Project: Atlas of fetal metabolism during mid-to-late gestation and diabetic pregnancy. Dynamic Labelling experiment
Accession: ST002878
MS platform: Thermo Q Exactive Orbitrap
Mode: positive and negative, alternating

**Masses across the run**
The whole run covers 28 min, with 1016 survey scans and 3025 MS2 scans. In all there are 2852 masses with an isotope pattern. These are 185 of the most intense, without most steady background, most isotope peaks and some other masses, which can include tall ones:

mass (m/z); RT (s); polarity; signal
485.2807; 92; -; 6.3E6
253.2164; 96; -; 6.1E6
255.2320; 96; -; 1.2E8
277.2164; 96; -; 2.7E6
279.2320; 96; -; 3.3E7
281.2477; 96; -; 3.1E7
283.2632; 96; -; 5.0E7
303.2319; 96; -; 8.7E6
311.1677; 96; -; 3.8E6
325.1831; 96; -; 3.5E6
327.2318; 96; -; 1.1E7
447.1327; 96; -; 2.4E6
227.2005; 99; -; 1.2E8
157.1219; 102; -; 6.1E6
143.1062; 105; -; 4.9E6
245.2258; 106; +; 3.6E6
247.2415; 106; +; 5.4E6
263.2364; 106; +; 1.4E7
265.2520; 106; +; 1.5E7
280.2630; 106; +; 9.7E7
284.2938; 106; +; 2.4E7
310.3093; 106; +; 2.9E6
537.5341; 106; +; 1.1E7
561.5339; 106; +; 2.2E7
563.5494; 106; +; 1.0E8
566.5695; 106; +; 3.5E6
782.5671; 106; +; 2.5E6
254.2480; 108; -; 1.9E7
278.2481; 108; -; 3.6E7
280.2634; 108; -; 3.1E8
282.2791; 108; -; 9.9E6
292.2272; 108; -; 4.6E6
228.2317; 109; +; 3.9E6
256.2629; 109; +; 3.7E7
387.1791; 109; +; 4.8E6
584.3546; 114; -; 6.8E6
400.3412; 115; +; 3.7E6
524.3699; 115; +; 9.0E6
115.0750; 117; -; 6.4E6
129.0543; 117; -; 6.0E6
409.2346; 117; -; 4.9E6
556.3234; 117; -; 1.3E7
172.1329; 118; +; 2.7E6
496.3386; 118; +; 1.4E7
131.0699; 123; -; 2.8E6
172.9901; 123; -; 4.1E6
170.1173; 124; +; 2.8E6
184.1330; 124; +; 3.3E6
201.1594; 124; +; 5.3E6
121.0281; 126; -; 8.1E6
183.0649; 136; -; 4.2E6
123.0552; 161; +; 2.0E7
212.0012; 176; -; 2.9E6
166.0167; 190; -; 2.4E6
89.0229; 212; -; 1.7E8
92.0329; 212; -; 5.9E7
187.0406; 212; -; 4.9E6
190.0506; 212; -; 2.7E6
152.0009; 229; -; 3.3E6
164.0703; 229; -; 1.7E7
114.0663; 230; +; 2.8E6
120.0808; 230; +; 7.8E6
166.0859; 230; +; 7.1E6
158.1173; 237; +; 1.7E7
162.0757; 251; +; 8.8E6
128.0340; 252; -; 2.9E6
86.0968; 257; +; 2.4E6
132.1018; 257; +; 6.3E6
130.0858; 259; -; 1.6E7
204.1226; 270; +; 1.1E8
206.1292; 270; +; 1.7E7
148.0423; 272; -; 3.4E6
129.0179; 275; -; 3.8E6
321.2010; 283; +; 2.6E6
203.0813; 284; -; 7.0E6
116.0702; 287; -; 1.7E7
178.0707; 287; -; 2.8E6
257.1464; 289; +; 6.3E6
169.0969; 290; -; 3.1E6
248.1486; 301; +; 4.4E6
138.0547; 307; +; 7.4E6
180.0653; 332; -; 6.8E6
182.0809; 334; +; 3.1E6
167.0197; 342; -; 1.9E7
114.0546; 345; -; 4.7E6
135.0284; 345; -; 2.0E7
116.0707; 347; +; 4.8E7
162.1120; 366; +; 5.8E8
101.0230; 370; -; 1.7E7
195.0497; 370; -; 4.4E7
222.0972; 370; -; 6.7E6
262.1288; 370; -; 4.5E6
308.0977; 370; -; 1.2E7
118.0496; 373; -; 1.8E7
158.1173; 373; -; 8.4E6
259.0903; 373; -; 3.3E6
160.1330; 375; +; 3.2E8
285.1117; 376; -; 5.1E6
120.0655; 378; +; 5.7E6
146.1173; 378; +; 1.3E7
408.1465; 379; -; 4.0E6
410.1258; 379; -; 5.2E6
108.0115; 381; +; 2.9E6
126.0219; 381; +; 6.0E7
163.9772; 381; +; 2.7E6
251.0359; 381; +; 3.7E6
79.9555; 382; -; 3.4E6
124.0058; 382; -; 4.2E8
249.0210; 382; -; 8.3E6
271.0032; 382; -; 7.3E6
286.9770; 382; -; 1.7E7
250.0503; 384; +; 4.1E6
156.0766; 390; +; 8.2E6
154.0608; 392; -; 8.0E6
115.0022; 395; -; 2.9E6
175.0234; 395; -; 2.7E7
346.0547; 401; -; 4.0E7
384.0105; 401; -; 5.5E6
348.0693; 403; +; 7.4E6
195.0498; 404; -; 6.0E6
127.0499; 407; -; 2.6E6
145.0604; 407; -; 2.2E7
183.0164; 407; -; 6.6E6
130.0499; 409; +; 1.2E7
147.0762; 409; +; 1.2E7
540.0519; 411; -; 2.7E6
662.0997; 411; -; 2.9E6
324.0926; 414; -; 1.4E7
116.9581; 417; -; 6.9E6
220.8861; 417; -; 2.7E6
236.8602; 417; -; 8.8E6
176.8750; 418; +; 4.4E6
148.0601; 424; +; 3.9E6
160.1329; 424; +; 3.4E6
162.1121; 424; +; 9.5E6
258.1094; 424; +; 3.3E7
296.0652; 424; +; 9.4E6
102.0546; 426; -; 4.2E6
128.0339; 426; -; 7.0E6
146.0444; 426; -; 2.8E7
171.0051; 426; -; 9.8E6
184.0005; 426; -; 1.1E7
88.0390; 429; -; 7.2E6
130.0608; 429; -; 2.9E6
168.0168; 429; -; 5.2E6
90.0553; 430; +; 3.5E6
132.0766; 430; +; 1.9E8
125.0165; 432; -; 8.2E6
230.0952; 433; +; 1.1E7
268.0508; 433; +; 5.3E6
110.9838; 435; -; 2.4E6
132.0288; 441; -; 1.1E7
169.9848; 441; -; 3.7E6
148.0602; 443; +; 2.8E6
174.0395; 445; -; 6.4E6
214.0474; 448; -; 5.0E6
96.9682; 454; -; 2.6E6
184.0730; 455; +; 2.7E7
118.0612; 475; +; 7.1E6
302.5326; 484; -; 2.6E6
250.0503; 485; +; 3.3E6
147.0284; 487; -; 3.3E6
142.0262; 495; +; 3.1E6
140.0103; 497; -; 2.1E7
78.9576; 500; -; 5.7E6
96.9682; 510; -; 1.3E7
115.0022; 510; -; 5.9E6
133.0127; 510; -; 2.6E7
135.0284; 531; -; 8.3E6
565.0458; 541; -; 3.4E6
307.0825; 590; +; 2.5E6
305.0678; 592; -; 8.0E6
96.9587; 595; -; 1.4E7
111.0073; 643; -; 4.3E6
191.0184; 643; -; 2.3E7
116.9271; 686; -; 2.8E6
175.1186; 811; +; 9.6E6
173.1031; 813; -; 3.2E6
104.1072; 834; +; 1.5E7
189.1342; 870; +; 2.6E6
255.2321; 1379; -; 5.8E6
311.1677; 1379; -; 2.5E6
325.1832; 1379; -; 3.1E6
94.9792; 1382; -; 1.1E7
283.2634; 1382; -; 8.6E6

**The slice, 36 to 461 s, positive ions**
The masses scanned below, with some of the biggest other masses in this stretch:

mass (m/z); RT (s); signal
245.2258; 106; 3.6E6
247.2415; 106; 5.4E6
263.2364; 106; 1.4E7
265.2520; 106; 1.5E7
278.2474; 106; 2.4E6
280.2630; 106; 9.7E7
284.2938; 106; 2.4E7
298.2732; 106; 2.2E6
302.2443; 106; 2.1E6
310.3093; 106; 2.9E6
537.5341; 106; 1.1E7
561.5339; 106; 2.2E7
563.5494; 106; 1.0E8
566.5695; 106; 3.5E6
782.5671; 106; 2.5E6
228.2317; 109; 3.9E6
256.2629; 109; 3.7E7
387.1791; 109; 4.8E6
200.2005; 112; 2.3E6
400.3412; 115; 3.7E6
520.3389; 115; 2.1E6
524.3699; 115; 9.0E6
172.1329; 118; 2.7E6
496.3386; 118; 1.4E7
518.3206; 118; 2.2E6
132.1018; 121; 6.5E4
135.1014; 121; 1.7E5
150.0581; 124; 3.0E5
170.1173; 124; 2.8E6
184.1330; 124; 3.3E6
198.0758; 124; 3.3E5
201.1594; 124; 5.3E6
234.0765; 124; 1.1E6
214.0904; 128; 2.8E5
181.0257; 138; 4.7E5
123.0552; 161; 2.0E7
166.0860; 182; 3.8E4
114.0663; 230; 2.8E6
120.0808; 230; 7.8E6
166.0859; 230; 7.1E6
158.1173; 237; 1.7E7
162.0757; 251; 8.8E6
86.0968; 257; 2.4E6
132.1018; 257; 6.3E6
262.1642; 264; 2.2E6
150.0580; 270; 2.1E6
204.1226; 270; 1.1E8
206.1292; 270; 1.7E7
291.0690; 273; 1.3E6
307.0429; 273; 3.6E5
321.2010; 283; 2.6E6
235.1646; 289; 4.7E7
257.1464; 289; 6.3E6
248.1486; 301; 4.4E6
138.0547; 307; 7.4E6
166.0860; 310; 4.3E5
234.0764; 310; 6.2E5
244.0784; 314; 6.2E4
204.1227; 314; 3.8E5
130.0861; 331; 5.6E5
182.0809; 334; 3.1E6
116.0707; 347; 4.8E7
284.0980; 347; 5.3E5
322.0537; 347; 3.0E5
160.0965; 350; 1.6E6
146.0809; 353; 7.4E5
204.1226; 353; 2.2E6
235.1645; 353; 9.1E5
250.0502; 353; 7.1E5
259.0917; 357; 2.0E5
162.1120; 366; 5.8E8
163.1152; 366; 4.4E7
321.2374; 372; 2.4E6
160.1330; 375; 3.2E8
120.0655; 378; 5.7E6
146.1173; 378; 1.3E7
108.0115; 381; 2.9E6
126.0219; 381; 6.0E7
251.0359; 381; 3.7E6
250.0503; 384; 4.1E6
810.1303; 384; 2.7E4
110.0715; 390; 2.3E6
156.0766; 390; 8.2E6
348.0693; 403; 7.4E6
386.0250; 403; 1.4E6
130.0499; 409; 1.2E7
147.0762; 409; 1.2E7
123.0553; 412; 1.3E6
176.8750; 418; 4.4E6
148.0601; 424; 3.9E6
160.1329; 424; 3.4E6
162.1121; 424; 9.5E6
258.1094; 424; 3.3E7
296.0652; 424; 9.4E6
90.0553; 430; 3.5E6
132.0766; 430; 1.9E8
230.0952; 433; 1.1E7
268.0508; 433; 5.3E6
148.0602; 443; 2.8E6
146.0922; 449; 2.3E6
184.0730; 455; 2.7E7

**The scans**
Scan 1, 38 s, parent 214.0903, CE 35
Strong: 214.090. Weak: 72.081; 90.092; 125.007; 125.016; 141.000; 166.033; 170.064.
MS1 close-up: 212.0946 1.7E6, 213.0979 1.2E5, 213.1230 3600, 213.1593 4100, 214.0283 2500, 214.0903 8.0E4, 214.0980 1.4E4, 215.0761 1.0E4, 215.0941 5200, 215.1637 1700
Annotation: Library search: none. No formula scored well. Small ions: 90.092 C4H12NO+, 72.081 C4H10N+.

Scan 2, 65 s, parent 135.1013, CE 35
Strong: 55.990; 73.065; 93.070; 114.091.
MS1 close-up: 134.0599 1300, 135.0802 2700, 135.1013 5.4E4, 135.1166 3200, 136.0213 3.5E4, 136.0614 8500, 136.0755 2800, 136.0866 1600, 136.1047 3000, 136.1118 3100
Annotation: C6H15O3+; most likely C6H14O3 as [M+H]+. No structure assigned.

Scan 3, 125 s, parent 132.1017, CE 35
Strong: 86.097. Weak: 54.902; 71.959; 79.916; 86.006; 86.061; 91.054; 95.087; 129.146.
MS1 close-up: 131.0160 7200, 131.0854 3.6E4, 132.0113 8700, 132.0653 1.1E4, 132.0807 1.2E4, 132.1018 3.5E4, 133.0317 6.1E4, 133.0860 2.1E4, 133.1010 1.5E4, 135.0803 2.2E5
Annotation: C6H14NO2+; most likely C6H13NO2 as [M+H]+. No structure assigned. A better scan would help confirm this. Estimated probability 0.78. The spectrum may be mixed.
Peaks:
  86.061: C4H8NO+
  86.097: C5H12N+
Ranked candidates for C6H13NO2 [M+H]+:
  Leucine, CC(C)CC(N)C(=O)O: 0.25
  Isoleucine, CCC(C)C(N)C(=O)O: 0.03
  something else: 0.72

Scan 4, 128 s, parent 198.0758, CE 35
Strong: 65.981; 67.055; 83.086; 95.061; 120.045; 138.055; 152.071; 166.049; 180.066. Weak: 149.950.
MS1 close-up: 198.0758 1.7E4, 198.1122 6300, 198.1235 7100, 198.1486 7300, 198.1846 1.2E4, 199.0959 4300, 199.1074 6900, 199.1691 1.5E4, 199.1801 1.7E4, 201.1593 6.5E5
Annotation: C9H12NO4+; most likely C9H11NO4 as [M+H]+. No structure assigned. Estimated probability 0.72. The spectrum may be mixed.
Peaks:
  67.055: C5H7+
  83.086: C6H11+
  120.045: C7H6NO+
  138.055: C7H8NO2+
  152.071: C8H10NO2+
  166.049: C8H8NO3+
  180.066: C9H10NO3+

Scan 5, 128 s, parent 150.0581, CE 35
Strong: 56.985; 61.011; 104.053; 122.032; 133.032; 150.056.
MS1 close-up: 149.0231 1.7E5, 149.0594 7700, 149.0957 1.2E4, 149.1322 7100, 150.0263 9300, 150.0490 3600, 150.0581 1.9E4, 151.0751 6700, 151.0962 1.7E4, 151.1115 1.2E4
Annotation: C5H12NO2S+; most likely C5H11NO2S as [M+H]+. No structure assigned. Estimated probability 0.88. Likely class: Carboxylic acids and derivatives. The spectrum may be mixed.
Peaks:
  61.011: C2H5S+
  104.053: C4H10NS+
  133.032: C5H9O2S+
Ranked candidates for C5H11NO2S [M+H]+:
  Methionine, CSCCC(N)C(=O)O: 0.44
  something else: 0.56

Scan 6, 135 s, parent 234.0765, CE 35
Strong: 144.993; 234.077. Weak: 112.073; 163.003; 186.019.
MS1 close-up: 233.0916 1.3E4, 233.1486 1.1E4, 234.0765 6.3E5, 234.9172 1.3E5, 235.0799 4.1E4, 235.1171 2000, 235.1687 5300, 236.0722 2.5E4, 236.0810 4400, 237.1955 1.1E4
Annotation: Tentatively C[N+](C)(CCO)CCCS(=O)(=O)[O-] (C7H17NO4S, [M+Na]+). Estimated probability 0.53. Likely class: Organic sulfonic acids and derivatives.
Peaks:
  112.073: C4H11NNaO+
  144.993: C3H6NaO3S+
  234.077: precursor
Ranked candidates for C7H17NO4S [M+Na]+:
  C[N+](C)(CCO)CCCS(=O)(=O)[O-]: 0.53
  something else: 0.47

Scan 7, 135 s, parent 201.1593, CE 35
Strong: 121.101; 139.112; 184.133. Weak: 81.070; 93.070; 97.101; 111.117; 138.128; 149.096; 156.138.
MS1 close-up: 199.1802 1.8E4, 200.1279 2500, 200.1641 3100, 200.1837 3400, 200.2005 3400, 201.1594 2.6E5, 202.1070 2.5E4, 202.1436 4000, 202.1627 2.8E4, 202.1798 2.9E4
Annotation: Tentatively decanediamide, NC(=O)CCCCCCCCC(N)=O (C10H20N2O2, [M+H]+). Estimated probability 0.63.
Peaks:
  81.070: C6H9+
  93.070: C7H9+
  97.101: C7H13+
  111.117: C8H15+
  121.101: C9H13+
  138.128: C9H16N+
  139.112: C9H15O+
  156.138: C9H18NO+
  184.133: C10H18NO2+
Ranked candidates for C10H20N2O2 [M+H]+:
  decanediamide, NC(=O)CCCCCCCCC(N)=O: 0.63
  2-methylnonanediamide, CC(CCCCCCC(N)=O)C(N)=O: 0.03
  something else: 0.34

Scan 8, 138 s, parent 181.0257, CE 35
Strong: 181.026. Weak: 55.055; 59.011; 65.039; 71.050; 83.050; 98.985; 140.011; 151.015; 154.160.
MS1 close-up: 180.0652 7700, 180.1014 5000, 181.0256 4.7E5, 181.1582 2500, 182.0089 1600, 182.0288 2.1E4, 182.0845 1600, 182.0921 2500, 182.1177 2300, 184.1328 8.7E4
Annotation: C5H10O5P+; most likely C5H9O5P as [M+H]+. No structure assigned. Estimated probability 0.70.
Peaks:
  55.055: C4H7+
  65.039: C5H5+
  71.050: C4H7O+
  83.050: C5H7O+
  98.985: H4O4P+
  151.015: C4H8O4P+
  181.026: precursor
Ranked candidates for C5H9O5P [M+H]+:
  O=P12OCC(CO)(CO1)CO2: 0.31
  O=P1(O)OCC2(COC2)CO1 (in silico): 0.06
  something else: 0.63

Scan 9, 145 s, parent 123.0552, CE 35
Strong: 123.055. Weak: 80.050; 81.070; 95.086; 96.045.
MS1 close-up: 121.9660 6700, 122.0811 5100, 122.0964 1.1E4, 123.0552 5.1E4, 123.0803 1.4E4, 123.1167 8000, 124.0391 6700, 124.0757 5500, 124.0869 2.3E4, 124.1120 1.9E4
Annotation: [M+H]+ of C6H6N2O; a weak lead is Nicotinamide, NC(=O)c1cccnc1 or something close to it. Estimated probability 0.64.
Peaks:
  80.050: C5H6N+
  96.045: C5H6NO+
  123.055: precursor
Ranked candidates for C6H6N2O [M+H]+:
  Nicotinamide, NC(=O)c1cccnc1: 0.34
  Isonicotinamide, NC(=O)c1ccncc1: 0.18
  something else: 0.48

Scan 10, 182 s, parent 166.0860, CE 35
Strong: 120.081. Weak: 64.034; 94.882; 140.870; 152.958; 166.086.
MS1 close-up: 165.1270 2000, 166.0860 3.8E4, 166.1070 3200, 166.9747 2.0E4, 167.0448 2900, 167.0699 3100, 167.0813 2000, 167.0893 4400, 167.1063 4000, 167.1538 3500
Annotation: C9H12NO2+; most likely C9H11NO2 as [M+H]+. No structure assigned. Estimated probability 0.77.
Peaks:
  120.081: C8H10N+
  166.086: precursor
Ranked candidates for C9H11NO2 [M+H]+:
  Phenylalanine, NC(Cc1ccccc1)C(=O)O: 0.11
  something else: 0.89

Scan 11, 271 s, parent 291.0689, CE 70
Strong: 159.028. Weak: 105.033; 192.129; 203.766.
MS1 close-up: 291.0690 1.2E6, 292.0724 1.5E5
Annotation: Tentative composition C10H12N4NaO5+. Estimated probability 0.54.
Peaks:
  105.033: C7H5O+
  159.028: C5H4N4NaO+
Ranked candidates for C10H12N4O5 [M+Na]+:
  Inosine, O=c1nc[nH]c2c1ncn2C1OC(CO)C(O)C1O: 0.42
  something else: 0.58

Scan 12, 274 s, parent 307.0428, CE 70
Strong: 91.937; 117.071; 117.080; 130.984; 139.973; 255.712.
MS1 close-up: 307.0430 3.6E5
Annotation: Likely inorganic or metal-containing ion. Estimated probability 0.65.

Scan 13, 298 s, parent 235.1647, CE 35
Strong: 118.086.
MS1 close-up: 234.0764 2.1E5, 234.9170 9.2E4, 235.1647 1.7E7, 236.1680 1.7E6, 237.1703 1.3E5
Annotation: The ion is C10H23N2O4+. A better scan would help confirm this. Estimated probability 0.93.
Peaks:
  118.086: C5H12NO2+

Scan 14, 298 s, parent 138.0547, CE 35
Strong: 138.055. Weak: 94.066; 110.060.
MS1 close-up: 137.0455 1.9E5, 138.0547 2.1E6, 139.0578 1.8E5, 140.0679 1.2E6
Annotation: The ion is C7H8NO2+. A better scan would help confirm this. Estimated probability 0.98.
Peaks:
  94.066: C6H8N+
  110.060: C6H8NO+
  138.055: precursor

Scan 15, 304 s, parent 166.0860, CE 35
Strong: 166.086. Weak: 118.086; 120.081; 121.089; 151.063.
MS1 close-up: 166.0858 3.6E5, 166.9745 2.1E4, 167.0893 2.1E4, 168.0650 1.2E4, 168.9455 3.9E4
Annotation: C9H12NO2+; most likely C9H11NO2 as [M+H]+. No structure assigned. Estimated probability 0.82. Likely class: Pyridines and derivatives.
Peaks:
  120.081: C8H10N+
  121.089: C8H11N+•
  151.063: C8H9NO2+•
  166.086: precursor
Ranked candidates for C9H11NO2 [M+H]+:
  CC1=CC(=NO)C(C)=C(C)C1=O: 0.22
  something else: 0.78

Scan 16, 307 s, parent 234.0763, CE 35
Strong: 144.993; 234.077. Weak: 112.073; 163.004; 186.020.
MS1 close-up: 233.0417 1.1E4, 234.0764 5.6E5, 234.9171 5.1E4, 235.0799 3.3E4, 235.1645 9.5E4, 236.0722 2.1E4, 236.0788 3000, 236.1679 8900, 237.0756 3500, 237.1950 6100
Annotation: Tentatively C[N+](C)(CCO)CCCS(=O)(=O)[O-] (C7H17NO4S, [M+Na]+). Estimated probability 0.53.
Peaks:
  112.073: C4H11NNaO+
  144.993: C3H6NaO3S+
  234.077: precursor
Ranked candidates for C7H17NO4S [M+Na]+:
  C[N+](C)(CCO)CCCS(=O)(=O)[O-]: 0.53
  something else: 0.47

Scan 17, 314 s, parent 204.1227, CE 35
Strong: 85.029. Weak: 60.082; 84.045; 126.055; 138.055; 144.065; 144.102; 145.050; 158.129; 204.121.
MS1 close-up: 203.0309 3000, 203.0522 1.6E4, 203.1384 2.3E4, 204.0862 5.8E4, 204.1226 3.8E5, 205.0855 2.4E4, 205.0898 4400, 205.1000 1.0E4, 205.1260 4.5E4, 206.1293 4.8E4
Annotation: [M]+ of C9H18NO4; a weak lead is Acetylcarnitine, CC(=O)OC(CC(=O)O)C[N+](C)(C)C or something close to it. Estimated probability 0.58.
Peaks:
  60.082: C3H10N+
  85.029: C4H5O2+
  126.055: C6H8NO2+
  138.055: C7H8NO2+
  145.050: C6H9O4+
  204.121: precursor

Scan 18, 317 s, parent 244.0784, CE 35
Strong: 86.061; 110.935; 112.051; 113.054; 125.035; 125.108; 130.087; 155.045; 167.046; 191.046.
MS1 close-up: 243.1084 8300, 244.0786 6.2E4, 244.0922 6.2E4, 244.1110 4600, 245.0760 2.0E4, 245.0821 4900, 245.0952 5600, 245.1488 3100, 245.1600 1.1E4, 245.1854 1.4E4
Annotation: The ion is C8H15NNaO6+. Another ion of the same compound would help confirm this. The spectrum may be mixed.

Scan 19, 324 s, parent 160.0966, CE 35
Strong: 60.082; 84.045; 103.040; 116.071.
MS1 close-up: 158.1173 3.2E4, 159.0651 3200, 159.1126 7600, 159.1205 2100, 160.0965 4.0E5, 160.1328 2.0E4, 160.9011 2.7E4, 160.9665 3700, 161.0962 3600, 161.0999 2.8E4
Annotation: C7H14NO3+; most likely C7H13NO3 as [M+H]+. No structure assigned. Estimated probability 0.85.
Peaks:
  60.082: C3H10N+
  84.045: C4H6NO+
  103.040: C4H7O3+
  116.071: C5H10NO2+

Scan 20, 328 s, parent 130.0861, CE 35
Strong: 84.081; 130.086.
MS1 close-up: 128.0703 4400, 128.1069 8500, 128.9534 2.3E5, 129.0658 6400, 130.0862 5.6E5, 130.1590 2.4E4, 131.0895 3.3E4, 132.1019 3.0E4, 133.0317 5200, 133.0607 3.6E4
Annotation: C6H12NO2+; most likely C6H11NO2 as [M+H]+. No structure assigned. Estimated probability 0.81.
Peaks:
  84.081: C5H10N+
  130.086: precursor
Ranked candidates for C6H11NO2 [M+H]+:
  cycloleucine, NC1(C(=O)O)CCCC1: 0.11
  Pipecolic acid, O=C(O)C1CCCCN1: 0.03
  something else: 0.86

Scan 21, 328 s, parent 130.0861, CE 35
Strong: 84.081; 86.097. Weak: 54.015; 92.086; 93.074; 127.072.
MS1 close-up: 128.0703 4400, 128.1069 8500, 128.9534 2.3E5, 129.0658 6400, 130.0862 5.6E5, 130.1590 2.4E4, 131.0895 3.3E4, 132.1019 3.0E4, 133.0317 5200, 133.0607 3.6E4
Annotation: C6H12NO2+; most likely C6H11NO2 as [M+H]+. No structure assigned. Estimated probability 0.70.
Peaks:
  84.081: C5H10N+
  86.097: C5H12N+

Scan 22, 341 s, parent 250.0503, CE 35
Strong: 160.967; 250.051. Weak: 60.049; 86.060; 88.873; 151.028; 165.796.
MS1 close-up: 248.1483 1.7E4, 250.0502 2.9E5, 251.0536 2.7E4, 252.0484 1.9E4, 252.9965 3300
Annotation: Likely inorganic or metal-containing ion. Estimated probability 0.65.

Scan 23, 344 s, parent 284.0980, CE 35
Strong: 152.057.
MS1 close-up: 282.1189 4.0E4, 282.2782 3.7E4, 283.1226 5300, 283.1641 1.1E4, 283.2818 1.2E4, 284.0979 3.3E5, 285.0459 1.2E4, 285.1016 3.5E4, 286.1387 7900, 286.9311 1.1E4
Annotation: [M+H]+ of C10H13N5O5; a weak lead is Guanosine, Nc1nc2c(ncn2C2OC(CO)C(O)C2O)c(=O)[nH]1 or something close to it. Estimated probability 0.57. Likely class: Purine nucleosides.
Peaks:
  152.057: C5H6N5O+
Ranked candidates for C10H13N5O5 [M+H]+:
  Guanosine, Nc1nc2c(ncn2C2OC(CO)C(O)C2O)c(=O)[nH]1: 0.21
  something else: 0.79

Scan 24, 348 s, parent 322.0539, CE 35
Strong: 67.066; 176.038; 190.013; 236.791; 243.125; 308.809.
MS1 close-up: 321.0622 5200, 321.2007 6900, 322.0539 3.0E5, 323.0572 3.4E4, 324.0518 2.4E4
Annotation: Appears at about the same time as scan 23, and the two masses fit one molecule, C10H13N5O5, as [M+H]+ there and [M+K]+ here. The ion is then C10H13KN5O5+.

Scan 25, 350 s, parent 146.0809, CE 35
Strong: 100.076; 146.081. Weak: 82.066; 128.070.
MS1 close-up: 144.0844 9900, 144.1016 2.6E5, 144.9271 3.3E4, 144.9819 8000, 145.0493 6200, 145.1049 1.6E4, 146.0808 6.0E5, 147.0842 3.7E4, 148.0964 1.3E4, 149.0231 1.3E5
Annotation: C6H12NO3+; most likely C6H11NO3 as [M+H]+. No structure assigned. Estimated probability 0.75.
Peaks:
  100.076: C5H10NO+
  128.070: C6H10NO2+
  146.081: precursor
Ranked candidates for C6H11NO3 [M+H]+:
  O=C(O)C1CCC(O)CN1: 0.11
  N-(2-Carboxymethyl)-morpholine, O=C(O)CN1CCOCC1: 0.06
  N-butyrylglycine, CCCC(=O)NCC(=O)O: 0.04
  5-hydroxy-1-methylpyrrolidine-2-carboxylic acid, CN1C(O)CCC1C(=O)O: 0.03
  something else: 0.76

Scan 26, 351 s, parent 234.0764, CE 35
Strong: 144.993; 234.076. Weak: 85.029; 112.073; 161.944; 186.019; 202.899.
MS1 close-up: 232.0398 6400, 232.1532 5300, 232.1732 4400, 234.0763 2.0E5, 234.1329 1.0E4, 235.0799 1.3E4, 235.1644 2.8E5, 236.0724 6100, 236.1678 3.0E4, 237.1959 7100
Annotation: Tentatively C[N+](C)(CCO)CCCS(=O)(=O)[O-] (C7H17NO4S, [M+Na]+). Estimated probability 0.52. Likely class: Organic sulfonic acids and derivatives.
Peaks:
  85.029: C4H5O2+
  112.073: C4H11NNaO+
  144.993: C3H6NaO3S+
  234.076: precursor
Ranked candidates for C7H17NO4S [M+Na]+:
  C[N+](C)(CCO)CCCS(=O)(=O)[O-]: 0.52
  something else: 0.48

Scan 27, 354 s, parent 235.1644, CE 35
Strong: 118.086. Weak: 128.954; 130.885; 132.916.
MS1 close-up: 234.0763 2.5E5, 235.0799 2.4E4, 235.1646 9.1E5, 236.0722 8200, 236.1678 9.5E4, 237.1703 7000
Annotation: Tentative composition C10H23N2O4+. Estimated probability 0.72.
Peaks:
  118.086: C5H12NO2+

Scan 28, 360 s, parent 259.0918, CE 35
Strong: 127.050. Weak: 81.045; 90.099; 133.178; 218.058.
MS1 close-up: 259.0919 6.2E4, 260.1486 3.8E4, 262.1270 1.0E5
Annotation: C10H15N2O6+; most likely C10H14N2O6 as [M+H]+. No structure assigned. Estimated probability 0.77.
Peaks:
  81.045: C4H5N2+
  127.050: C5H7N2O2+

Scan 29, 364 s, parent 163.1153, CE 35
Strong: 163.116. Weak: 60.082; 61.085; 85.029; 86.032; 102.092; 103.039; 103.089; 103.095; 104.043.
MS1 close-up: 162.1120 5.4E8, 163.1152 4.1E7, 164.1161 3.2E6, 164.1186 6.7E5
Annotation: The ion is C7H16NO3+. The selected precursor is its M+1 isotope peak.

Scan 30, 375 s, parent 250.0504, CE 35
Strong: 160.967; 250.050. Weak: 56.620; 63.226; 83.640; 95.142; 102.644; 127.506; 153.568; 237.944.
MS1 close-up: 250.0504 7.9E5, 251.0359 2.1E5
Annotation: Tentative composition C7H17KNO4S+. Another ion of the same compound would help confirm this. Estimated probability 0.84.
Peaks:
  160.967: C3H6KO3S+
  250.050: precursor

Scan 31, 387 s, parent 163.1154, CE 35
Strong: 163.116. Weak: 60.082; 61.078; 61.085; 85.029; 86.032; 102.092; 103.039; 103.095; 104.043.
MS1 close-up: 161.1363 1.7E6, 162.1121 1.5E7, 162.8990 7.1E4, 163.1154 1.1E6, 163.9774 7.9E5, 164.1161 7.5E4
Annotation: The ion is C7H16NO3+. The selected precursor is its M+1 isotope peak.

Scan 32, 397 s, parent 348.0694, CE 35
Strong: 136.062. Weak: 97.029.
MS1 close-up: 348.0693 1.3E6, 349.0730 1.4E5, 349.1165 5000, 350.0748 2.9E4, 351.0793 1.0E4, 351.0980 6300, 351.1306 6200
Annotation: [M+H]+ of C10H14N5O7P; a weak lead is adenosine 5'-monophosphate, Nc1ncnc2c1ncn2C1OC(COP(=O)(O)O)C(O)C1O or something close to it. Estimated probability 0.58.
Peaks:
  97.029: C5H5O2+
  136.062: C5H6N5+
Ranked candidates for C10H14N5O7P [M+H]+:
  adenosine 5'-monophosphate, Nc1ncnc2c1ncn2C1OC(COP(=O)(O)O)C(O)C1O: 0.44
  2'-Adenylic acid, Nc1ncnc2c1ncn2C1OC(CO)C(O)C1OP(=O)(O)O: 0.12
  3'-AMP, Nc1ncnc2c1ncn2C1OC(CO)C(OP(=O)(O)O)C1O: 0.04
  something else: 0.40

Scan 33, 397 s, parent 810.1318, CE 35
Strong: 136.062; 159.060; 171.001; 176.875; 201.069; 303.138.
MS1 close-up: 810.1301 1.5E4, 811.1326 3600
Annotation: Likely Acetyl-CoA, CC(=O)SCCNC(=O)CCNC(=O)C(O)C(C)(C)COP(=O)(O)OP(=O)(O)OCC1OC(n2cnc3c(N)ncnc32)C(O)C1OP(=O)(O)O (C23H38N7O17P3S, [M+H]+). Estimated probability 0.79.
Peaks:
  136.062: C5H6N5+ protonated adenine
Ranked candidates for C23H38N7O17P3S [M+H]+:
  Acetyl-CoA, CC(=O)SCCNC(=O)CCNC(=O)C(O)C(C)(C)COP(=O)(O)OP(=O)(O)OCC1OC(n2cnc3c(N)ncnc32)C(O)C1OP(=O)(O)O: 0.79
  something else: 0.21

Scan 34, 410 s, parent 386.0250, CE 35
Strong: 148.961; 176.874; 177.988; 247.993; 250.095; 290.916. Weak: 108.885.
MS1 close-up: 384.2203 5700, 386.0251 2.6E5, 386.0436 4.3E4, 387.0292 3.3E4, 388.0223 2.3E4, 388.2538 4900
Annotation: This mass peaks at the same time as that of scan 32, and the two masses fit one molecule, C10H14N5O7P, as [M+H]+ there and [M+K]+ here. Going by this scan only: Likely inorganic or metal-containing ion. Estimated probability 0.65.

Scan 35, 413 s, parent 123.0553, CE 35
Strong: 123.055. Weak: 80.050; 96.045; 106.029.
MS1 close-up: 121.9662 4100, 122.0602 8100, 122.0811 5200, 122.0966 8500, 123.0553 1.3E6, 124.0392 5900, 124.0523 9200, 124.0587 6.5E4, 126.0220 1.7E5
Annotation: Tentatively Nicotinamide, NC(=O)c1cccnc1 (C6H6N2O, [M+H]+). Estimated probability 0.54. Likely class: Pyridines and derivatives.
Peaks:
  80.050: C5H6N+
  96.045: C5H6NO+
  106.029: C6H4NO+
  123.055: precursor
Ranked candidates for C6H6N2O [M+H]+:
  Nicotinamide, NC(=O)c1cccnc1: 0.54
  something else: 0.46

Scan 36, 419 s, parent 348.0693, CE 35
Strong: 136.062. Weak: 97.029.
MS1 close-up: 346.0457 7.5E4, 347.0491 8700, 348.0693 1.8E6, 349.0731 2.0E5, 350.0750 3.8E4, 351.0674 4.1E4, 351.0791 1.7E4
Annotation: [M+H]+ of C10H14N5O7P; a weak lead is adenosine 5'-monophosphate, Nc1ncnc2c1ncn2C1OC(COP(=O)(O)O)C(O)C1O or something close to it. Estimated probability 0.61.
Peaks:
  97.029: C5H5O2+
  136.062: C5H6N5+
Ranked candidates for C10H14N5O7P [M+H]+:
  adenosine 5'-monophosphate, Nc1ncnc2c1ncn2C1OC(COP(=O)(O)O)C(O)C1O: 0.44
  2'-Adenylic acid, Nc1ncnc2c1ncn2C1OC(CO)C(O)C1OP(=O)(O)O: 0.12
  7-(5-O-phosphono-ribofuranosyl)-7H-purin-2-amine, N=c1nc2ncn(C3OC(COP(=O)(O)O)C(O)C3O)c2c[nH]1: 0.04
  3'-AMP, Nc1ncnc2c1ncn2C1OC(CO)C(OP(=O)(O)O)C1O: 0.04
  something else: 0.36

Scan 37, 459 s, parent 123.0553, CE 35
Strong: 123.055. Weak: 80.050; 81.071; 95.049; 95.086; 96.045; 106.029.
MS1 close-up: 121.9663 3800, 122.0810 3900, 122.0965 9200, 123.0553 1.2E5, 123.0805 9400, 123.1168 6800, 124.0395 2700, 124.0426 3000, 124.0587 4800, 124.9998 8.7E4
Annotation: [M+H]+ of C6H6N2O; probably Nicotinamide, NC(=O)c1cccnc1 or a near isomer. Estimated probability 0.83.
Peaks:
  80.050: C5H6N+
  96.045: C5H6NO+
  106.029: C6H4NO+
  123.055: precursor
Ranked candidates for C6H6N2O [M+H]+:
  Nicotinamide, NC(=O)c1cccnc1: 0.46
  something else: 0.54

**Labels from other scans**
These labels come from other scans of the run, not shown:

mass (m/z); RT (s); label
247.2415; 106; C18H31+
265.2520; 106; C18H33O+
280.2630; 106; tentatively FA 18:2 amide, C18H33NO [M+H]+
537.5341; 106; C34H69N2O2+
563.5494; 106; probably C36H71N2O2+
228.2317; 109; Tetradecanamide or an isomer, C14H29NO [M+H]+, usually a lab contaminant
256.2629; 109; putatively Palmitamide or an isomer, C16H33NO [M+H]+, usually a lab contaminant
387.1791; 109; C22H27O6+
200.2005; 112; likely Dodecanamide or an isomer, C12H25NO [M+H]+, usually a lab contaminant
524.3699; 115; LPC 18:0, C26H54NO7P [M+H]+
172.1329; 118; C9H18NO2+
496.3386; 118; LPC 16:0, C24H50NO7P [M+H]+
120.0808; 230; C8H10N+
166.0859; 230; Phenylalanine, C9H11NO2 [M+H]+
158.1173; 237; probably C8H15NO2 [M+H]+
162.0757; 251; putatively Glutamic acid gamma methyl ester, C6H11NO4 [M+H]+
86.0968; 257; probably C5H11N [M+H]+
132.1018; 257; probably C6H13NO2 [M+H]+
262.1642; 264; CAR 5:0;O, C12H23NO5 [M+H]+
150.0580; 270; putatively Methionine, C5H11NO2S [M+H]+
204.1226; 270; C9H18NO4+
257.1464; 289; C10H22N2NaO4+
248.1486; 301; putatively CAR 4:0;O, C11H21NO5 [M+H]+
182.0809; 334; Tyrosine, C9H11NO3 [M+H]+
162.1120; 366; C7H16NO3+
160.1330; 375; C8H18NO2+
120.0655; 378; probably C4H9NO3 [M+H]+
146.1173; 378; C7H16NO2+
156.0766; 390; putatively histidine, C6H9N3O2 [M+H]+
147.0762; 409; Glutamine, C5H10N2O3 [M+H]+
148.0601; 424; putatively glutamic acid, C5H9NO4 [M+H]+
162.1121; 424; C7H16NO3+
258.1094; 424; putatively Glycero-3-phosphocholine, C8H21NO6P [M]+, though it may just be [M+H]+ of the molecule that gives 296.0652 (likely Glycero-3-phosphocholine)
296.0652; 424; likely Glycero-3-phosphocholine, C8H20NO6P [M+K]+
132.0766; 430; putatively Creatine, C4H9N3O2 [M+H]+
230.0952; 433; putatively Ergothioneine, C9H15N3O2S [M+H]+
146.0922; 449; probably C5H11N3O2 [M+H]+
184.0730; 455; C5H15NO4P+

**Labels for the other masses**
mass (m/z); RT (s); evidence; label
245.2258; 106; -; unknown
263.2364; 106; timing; probably [M+H-NH3]+ of the molecule that gives 280.2630 (tentatively FA 18:2 amide)
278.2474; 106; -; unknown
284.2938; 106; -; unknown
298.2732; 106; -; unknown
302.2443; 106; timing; probably [M+Na]+ of the molecule that gives 280.2630 (tentatively FA 18:2 amide)
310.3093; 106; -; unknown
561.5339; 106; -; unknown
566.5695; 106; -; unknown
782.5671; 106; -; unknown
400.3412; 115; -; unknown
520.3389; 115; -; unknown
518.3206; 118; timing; probably [M+Na]+ of the molecule that gives 496.3386 (LPC 16:0)
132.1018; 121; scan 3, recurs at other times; probably C6H13NO2 [M+H]+ (the spectrum may be mixed) (perhaps background, or a peak's tail)
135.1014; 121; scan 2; probably C6H14O3 [M+H]+
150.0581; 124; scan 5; probably C5H11NO2S [M+H]+ (the spectrum may be mixed)
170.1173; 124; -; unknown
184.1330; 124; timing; probably [M+H-NH3]+ of the molecule that gives 201.1594 (tentatively decanediamide)
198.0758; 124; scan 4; probably C9H11NO4 [M+H]+ (the spectrum may be mixed)
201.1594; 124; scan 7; tentatively decanediamide, C10H20N2O2 [M+H]+
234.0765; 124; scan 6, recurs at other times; tentatively C[N+](C)(CCO)CCCS(=O)(=O)[O-], C7H17NO4S [M+Na]+, usually a lab contaminant (perhaps background, or a peak's tail)
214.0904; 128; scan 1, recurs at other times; unknown (perhaps background, or a peak's tail)
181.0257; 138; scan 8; probably C5H9O5P [M+H]+
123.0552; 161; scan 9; tentatively Nicotinamide or an isomer, C6H6N2O [M+H]+
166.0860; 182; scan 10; probably C9H11NO2 [M+H]+
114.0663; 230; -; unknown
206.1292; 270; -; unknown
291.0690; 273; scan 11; tentatively C10H12N4NaO5+
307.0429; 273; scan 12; probably an inorganic or metal-containing ion
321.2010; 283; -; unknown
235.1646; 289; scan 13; probably C10H23N2O4+
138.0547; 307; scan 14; probably C7H8NO2+
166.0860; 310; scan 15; probably C9H11NO2 [M+H]+
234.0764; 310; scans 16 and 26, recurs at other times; tentatively C[N+](C)(CCO)CCCS(=O)(=O)[O-], C7H17NO4S [M+Na]+, usually a lab contaminant (perhaps background, or a peak's tail)
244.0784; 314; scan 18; probably C8H15NNaO6+ (the spectrum may be mixed)
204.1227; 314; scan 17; tentatively Acetylcarnitine or an isomer, C9H18NO4 [M]+
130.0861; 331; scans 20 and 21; probably C6H11NO2 [M+H]+
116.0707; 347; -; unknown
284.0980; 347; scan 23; tentatively Guanosine or an isomer, C10H13N5O5 [M+H]+
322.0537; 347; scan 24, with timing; probably [M+K]+ of the molecule that gives 284.0980 (tentatively Guanosine or an isomer)
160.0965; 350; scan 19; probably C7H13NO3 [M+H]+
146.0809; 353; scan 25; probably C6H11NO3 [M+H]+
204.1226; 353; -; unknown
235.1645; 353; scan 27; tentatively C10H23N2O4+
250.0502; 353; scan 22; probably an inorganic or metal-containing ion
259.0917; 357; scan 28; probably C10H14N2O6 [M+H]+
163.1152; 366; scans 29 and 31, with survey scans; probably an isotope peak of 162.1120
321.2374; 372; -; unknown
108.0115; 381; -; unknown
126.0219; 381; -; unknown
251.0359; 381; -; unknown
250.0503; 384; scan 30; tentatively C7H17KNO4S+
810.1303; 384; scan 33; likely Acetyl-CoA, C23H38N7O17P3S [M+H]+
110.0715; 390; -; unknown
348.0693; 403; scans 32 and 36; tentatively adenosine 5'-monophosphate or an isomer, C10H14N5O7P [M+H]+
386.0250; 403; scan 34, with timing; probably [M+K]+ of the molecule that gives 348.0693 (tentatively adenosine 5'-monophosphate or an isomer)
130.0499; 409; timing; probably [M+H-NH3]+ of the molecule that gives 147.0762 (Glutamine)
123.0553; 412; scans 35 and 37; likely Nicotinamide or an isomer, C6H6N2O [M+H]+
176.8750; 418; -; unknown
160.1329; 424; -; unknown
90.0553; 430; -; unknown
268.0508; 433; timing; probably [M+K]+ of the molecule that gives 230.0952 (putatively Ergothioneine)
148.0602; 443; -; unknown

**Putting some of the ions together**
- At 106 s, 3 masses probably come from one molecule, tentatively FA 18:2 amide (C18H33NO): 280.2630 [M+H]+, 302.2443 [M+Na]+ and 263.2364 [M+H-NH3]+.
- At 118 s, 2 masses probably come from one molecule, LPC 16:0 (C24H50NO7P): 496.3386 [M+H]+ and 518.3206 [M+Na]+.
- At 124 s, 2 masses probably come from one molecule, tentatively decanediamide (C10H20N2O2): 201.1594 [M+H]+ and 184.1330 [M+H-NH3]+.
- At 347 s, 2 masses probably come from one molecule, tentatively Guanosine or an isomer (C10H13N5O5): 284.0980 [M+H]+ and 322.0537 [M+K]+.
- At 403 s, 2 masses probably come from one molecule, tentatively adenosine 5'-monophosphate or an isomer (C10H14N5O7P): 348.0693 [M+H]+ and 386.0250 [M+K]+.
- At 409 s, 2 masses probably come from one molecule, Glutamine (C5H10N2O3): 147.0762 [M+H]+ and 130.0499 [M+H-NH3]+.
- At 433 s, 2 masses probably come from one molecule, putatively Ergothioneine (C9H15N3O2S): 230.0952 [M+H]+ and 268.0508 [M+K]+.